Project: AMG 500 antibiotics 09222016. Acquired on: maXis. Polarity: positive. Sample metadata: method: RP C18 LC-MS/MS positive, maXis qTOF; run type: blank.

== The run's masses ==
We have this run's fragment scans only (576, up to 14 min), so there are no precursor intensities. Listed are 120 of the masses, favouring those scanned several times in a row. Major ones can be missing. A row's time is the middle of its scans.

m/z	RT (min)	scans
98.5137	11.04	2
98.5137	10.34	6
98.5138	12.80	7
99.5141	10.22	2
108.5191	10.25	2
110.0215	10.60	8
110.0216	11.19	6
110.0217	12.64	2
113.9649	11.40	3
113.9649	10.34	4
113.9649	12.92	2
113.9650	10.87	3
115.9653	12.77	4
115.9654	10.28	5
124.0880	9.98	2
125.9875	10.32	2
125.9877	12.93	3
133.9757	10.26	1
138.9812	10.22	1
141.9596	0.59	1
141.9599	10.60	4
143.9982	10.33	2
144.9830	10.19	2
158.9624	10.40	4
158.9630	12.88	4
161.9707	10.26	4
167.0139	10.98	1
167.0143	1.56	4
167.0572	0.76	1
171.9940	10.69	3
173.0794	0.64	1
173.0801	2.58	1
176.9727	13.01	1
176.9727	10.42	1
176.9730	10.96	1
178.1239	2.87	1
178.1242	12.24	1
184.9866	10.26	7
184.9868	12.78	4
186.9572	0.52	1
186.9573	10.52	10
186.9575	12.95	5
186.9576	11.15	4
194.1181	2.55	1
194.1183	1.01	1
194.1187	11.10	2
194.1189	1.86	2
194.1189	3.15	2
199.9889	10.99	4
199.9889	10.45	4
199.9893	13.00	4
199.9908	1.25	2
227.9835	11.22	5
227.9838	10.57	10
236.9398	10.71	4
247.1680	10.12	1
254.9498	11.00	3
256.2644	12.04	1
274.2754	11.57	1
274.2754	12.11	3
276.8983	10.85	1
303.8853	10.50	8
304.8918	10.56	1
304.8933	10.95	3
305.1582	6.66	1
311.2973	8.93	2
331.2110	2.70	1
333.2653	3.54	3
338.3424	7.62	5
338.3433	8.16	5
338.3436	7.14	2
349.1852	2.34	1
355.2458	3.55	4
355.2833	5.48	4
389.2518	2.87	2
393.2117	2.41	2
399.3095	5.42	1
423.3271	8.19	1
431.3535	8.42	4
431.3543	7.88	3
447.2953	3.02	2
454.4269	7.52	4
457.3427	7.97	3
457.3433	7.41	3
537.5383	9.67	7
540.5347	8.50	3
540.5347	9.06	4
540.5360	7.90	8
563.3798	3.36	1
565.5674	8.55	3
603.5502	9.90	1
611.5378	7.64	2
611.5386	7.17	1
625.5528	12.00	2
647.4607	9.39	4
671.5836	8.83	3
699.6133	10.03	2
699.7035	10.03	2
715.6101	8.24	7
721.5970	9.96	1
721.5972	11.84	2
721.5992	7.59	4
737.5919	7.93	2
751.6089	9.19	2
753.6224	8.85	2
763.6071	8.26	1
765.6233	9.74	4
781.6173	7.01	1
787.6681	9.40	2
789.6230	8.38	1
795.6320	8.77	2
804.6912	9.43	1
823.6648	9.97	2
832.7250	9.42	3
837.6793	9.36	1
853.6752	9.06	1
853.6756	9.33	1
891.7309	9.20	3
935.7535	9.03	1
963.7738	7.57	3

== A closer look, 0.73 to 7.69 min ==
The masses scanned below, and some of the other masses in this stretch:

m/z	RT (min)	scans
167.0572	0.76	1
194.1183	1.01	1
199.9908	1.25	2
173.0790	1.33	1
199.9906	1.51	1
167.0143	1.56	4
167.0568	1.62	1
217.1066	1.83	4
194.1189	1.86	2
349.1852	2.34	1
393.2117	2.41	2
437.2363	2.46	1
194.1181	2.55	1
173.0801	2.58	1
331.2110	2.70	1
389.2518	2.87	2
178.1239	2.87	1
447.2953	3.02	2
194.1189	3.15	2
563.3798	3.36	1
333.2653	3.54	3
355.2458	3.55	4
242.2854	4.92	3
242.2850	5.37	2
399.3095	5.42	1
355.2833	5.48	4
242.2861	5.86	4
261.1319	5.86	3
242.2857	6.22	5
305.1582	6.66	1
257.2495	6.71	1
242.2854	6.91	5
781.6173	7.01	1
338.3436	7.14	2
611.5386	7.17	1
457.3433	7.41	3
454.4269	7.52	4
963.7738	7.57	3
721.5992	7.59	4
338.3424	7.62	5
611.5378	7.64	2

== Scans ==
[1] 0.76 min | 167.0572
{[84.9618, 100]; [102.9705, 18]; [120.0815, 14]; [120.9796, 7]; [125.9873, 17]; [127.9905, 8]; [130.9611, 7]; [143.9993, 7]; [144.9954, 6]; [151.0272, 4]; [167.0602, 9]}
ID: Likely formula C6H6N4O2 ([M+H]+, ion C6H7N4O2+). Much of the strong signal is not assigned to this ion.

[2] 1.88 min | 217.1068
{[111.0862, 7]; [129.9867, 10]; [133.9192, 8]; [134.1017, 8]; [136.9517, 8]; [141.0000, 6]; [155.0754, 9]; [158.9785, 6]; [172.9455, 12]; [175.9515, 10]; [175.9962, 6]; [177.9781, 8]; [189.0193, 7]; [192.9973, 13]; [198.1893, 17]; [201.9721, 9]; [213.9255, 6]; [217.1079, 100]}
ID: Tentative composition C10H17O5+. Another ion of the same compound would help confirm this.

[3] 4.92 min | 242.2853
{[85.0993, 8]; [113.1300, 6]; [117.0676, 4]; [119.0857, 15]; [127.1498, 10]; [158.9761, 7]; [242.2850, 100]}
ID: Tentative composition C16H36N+.

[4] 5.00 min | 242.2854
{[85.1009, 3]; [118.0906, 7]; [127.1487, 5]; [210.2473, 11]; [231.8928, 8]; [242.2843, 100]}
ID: Tentative composition C16H36N+.

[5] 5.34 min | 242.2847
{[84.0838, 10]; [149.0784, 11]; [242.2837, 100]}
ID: Tentative composition C16H36N+. This scan alone may not settle the call.

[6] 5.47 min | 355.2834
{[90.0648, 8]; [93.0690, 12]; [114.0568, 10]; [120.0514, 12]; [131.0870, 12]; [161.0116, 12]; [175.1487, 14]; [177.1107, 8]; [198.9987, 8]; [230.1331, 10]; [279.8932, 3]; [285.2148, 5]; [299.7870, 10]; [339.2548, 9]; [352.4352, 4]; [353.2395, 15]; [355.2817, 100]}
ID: The ion is C21H39O4+. This scan alone may not settle the call.

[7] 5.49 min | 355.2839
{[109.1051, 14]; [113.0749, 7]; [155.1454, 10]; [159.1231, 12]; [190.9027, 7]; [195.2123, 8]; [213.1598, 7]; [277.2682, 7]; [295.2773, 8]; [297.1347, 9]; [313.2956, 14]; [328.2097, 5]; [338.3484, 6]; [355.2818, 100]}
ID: The ion is C21H39O4+. This scan alone may not settle the call.

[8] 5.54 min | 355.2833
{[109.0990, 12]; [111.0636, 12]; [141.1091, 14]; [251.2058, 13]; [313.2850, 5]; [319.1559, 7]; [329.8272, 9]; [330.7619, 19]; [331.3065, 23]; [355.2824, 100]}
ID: Tentative composition C21H39O4+. This scan alone may not settle the call.

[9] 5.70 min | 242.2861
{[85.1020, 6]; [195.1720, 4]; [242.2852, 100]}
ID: Tentative composition C16H36N+. This scan alone may not settle the call. Confidence 0.76.
Peaks: 85.1020 = C6H13+ | 242.2852 = precursor

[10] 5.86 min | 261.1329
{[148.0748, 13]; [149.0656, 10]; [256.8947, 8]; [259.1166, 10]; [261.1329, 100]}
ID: Tentative composition C11H18N4NaO2+.

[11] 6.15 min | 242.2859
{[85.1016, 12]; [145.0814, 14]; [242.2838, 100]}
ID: The ion is C16H36N+. This scan alone may not settle the call.

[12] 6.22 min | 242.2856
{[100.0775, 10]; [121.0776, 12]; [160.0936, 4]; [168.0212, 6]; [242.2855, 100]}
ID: Tentative composition C16H36N+. This scan alone may not settle the call.

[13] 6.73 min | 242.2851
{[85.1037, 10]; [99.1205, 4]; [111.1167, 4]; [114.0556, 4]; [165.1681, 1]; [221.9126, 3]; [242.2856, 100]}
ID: Tentative composition C16H36N+.

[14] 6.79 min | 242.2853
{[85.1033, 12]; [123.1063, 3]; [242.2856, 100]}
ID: Tentative composition C16H36N+. This scan alone may not settle the call.

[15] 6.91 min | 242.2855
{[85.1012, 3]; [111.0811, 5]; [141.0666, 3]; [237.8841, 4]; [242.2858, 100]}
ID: Tentative composition C16H36N+.

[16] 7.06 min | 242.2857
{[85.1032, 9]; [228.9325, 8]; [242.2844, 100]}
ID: The ion is C16H36N+. This scan alone may not settle the call.

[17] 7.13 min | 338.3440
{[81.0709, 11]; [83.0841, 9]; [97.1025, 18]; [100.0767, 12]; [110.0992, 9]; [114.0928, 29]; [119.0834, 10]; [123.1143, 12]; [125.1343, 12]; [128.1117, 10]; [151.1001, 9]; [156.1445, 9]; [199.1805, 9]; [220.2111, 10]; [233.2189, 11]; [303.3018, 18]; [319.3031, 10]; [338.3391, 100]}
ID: Tentative composition C22H44NO+. This scan alone may not settle the call.

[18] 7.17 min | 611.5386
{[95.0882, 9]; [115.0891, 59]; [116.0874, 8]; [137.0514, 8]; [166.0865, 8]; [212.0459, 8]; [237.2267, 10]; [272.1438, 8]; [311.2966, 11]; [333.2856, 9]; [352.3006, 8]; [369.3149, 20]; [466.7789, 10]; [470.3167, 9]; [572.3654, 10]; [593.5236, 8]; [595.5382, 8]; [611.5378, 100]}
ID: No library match. No confident formula.

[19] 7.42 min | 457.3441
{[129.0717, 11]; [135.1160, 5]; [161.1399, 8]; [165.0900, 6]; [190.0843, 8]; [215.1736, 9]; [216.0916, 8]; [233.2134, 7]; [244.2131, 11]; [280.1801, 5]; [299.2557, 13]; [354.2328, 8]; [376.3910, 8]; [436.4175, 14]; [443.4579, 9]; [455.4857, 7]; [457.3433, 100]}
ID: Tentative composition C28H45N2O3+. This scan alone may not settle the call.

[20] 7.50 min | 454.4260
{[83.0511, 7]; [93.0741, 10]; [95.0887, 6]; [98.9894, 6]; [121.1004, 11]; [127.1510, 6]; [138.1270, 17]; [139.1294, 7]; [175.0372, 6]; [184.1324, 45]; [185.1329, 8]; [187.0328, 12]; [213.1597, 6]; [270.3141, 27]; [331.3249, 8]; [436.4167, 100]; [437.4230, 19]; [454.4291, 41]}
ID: [M+H]+ of C28H55NO3; a weak lead is 10-(octadecylamino)-10-oxodecanoic acid, CCCCCCCCCCCCCCCCCCNC(=O)CCCCCCCCC(=O)O or something close to it. Confidence 0.62. Class: Fatty Acyls.
Peaks: 121.1004 = C9H13+ | 138.1270 = C9H16N+ | 184.1324 = C10H18NO2+ | 270.3141 = C18H40N+ | 436.4167 = C28H54NO2+ (loss of H2O) | 454.4291 = precursor

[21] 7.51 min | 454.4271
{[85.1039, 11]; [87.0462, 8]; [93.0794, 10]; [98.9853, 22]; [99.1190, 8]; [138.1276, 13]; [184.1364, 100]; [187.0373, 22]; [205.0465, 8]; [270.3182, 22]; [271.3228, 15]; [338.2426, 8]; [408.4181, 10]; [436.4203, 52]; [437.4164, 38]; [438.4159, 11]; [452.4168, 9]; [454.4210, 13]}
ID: The ion is C28H56NO3+. This scan alone may not settle the call. Much of the strong signal is not assigned to this ion.

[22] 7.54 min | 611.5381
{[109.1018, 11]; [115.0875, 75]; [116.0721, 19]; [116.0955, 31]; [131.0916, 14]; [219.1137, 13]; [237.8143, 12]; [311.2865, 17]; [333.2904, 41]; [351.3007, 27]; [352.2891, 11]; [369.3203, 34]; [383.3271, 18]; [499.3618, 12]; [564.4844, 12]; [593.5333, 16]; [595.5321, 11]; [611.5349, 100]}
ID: [M+H]+ of C36H70N2O5; a weak lead is CCCCCCCCCCCCCC(=O)OC(CCCCCCCC)CCCCCCCC(=O)NC(CCCN)C(=O)O or something close to it.

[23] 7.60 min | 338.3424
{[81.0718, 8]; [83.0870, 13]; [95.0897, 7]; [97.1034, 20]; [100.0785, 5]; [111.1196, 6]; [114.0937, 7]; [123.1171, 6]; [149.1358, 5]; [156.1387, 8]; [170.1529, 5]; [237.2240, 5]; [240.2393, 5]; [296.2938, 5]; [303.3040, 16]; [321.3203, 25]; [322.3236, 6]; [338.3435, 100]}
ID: The ion is C22H44NO+.

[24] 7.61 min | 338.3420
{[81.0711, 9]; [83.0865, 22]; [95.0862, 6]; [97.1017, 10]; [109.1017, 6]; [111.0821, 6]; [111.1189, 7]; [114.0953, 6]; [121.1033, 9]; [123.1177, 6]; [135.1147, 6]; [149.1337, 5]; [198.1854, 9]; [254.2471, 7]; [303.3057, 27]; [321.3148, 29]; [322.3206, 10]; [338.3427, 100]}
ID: Likely formula C22H43NO ([M+H]+, ion C22H44NO+). Confidence 0.96.
Peaks: 83.0865 = C6H11+ | 95.0862 = C7H11+ | 97.1017 = C7H13+ | 109.1017 = C8H13+ | 123.1177 = C9H15+ | 198.1854 = C12H24NO+ | 254.2471 = C16H32NO+ (loss of C6H12) | 303.3057 = C22H39+ (loss of H2O + NH3) | 321.3148 = C22H41O+ (loss of NH3) | 338.3427 = precursor

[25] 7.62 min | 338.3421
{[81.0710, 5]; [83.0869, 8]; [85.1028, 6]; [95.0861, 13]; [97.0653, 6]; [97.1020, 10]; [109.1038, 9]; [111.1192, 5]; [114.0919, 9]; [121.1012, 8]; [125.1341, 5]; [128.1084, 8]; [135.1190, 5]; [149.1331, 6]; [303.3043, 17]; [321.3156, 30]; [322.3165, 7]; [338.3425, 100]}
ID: Likely formula C22H43NO ([M+H]+, ion C22H44NO+). Confidence 0.96. Class: Fatty Acyls.
Peaks: 95.0861 = C7H11+ | 97.0653 = C6H9O+ | 97.1020 = C7H13+ | 114.0919 = C6H12NO+ | 121.1012 = C9H13+ | 149.1331 = C11H17+ | 303.3043 = C22H39+ (loss of H2O + NH3) | 321.3156 = C22H41O+ (loss of NH3) | 338.3425 = precursor

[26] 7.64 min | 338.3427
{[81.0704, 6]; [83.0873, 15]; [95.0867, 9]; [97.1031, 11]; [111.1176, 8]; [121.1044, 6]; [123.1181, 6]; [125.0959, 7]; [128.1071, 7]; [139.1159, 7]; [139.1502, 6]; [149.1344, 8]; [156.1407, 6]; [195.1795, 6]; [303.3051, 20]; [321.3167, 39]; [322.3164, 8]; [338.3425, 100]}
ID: Likely formula C22H43NO ([M+H]+, ion C22H44NO+). This scan alone may not settle the call. Confidence 0.71.
Peaks: 81.0704 = C6H9+ | 111.1176 = C8H15+ | 125.0959 = C8H13O+ | 128.1071 = C7H14NO+ | 303.3051 = C22H39+ (loss of H2O + NH3) | 321.3167 = C22H41O+ (loss of NH3) | 338.3425 = precursor

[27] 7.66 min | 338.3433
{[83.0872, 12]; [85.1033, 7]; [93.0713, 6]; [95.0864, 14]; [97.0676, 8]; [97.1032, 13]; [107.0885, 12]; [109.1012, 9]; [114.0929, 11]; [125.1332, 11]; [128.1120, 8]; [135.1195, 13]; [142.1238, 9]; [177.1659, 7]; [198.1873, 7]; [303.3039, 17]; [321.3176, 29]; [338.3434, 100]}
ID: Tentative composition C22H44NO+.

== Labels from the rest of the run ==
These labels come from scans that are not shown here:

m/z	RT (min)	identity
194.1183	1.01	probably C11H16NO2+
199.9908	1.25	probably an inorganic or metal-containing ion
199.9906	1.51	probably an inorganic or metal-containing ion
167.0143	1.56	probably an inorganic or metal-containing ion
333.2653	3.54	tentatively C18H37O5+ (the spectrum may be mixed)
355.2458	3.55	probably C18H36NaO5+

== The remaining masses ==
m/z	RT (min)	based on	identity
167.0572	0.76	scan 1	probably C6H6N4O2 [M+H]+ (the spectrum may be mixed)
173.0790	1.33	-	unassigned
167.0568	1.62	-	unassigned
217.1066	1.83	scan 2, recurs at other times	tentatively C10H17O5+ (perhaps background, or a peak's tail)
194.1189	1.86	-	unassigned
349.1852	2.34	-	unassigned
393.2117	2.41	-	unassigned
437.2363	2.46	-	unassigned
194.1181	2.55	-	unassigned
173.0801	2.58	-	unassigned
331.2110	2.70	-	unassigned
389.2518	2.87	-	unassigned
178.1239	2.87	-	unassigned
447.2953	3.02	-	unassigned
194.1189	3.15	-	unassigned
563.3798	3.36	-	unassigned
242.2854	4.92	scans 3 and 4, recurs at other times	tentatively C16H36N+ (perhaps background, or a peak's tail)
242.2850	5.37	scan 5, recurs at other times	tentatively C16H36N+ (perhaps background, or a peak's tail)
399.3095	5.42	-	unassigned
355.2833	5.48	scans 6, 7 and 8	probably C21H39O4+
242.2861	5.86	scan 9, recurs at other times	tentatively C16H36N+ (perhaps background, or a peak's tail)
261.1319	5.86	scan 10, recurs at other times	tentatively C11H18N4NaO2+ (perhaps background, or a peak's tail)
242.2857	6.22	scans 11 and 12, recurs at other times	probably C16H36N+ (perhaps background, or a peak's tail)
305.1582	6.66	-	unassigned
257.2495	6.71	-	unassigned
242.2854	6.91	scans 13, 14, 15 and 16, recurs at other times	tentatively C16H36N+ (perhaps background, or a peak's tail)
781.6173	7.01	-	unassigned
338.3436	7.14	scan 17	tentatively C22H44NO+
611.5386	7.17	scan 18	unassigned
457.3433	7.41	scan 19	tentatively C28H45N2O3+
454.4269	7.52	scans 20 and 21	tentatively 10-(octadecylamino)-10-oxodecanoic acid or an isomer, C28H55NO3 [M+H]+, usually a lab contaminant
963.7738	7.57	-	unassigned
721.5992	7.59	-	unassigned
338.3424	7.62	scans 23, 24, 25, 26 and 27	probably C22H43NO [M+H]+
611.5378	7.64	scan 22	tentatively CCCCCCCCCCCCCC(=O)OC(CCCCCCCC)CCCCCCCC(=O)NC(CCCN)C(=O)O or an isomer, C36H70N2O5 [M+H]+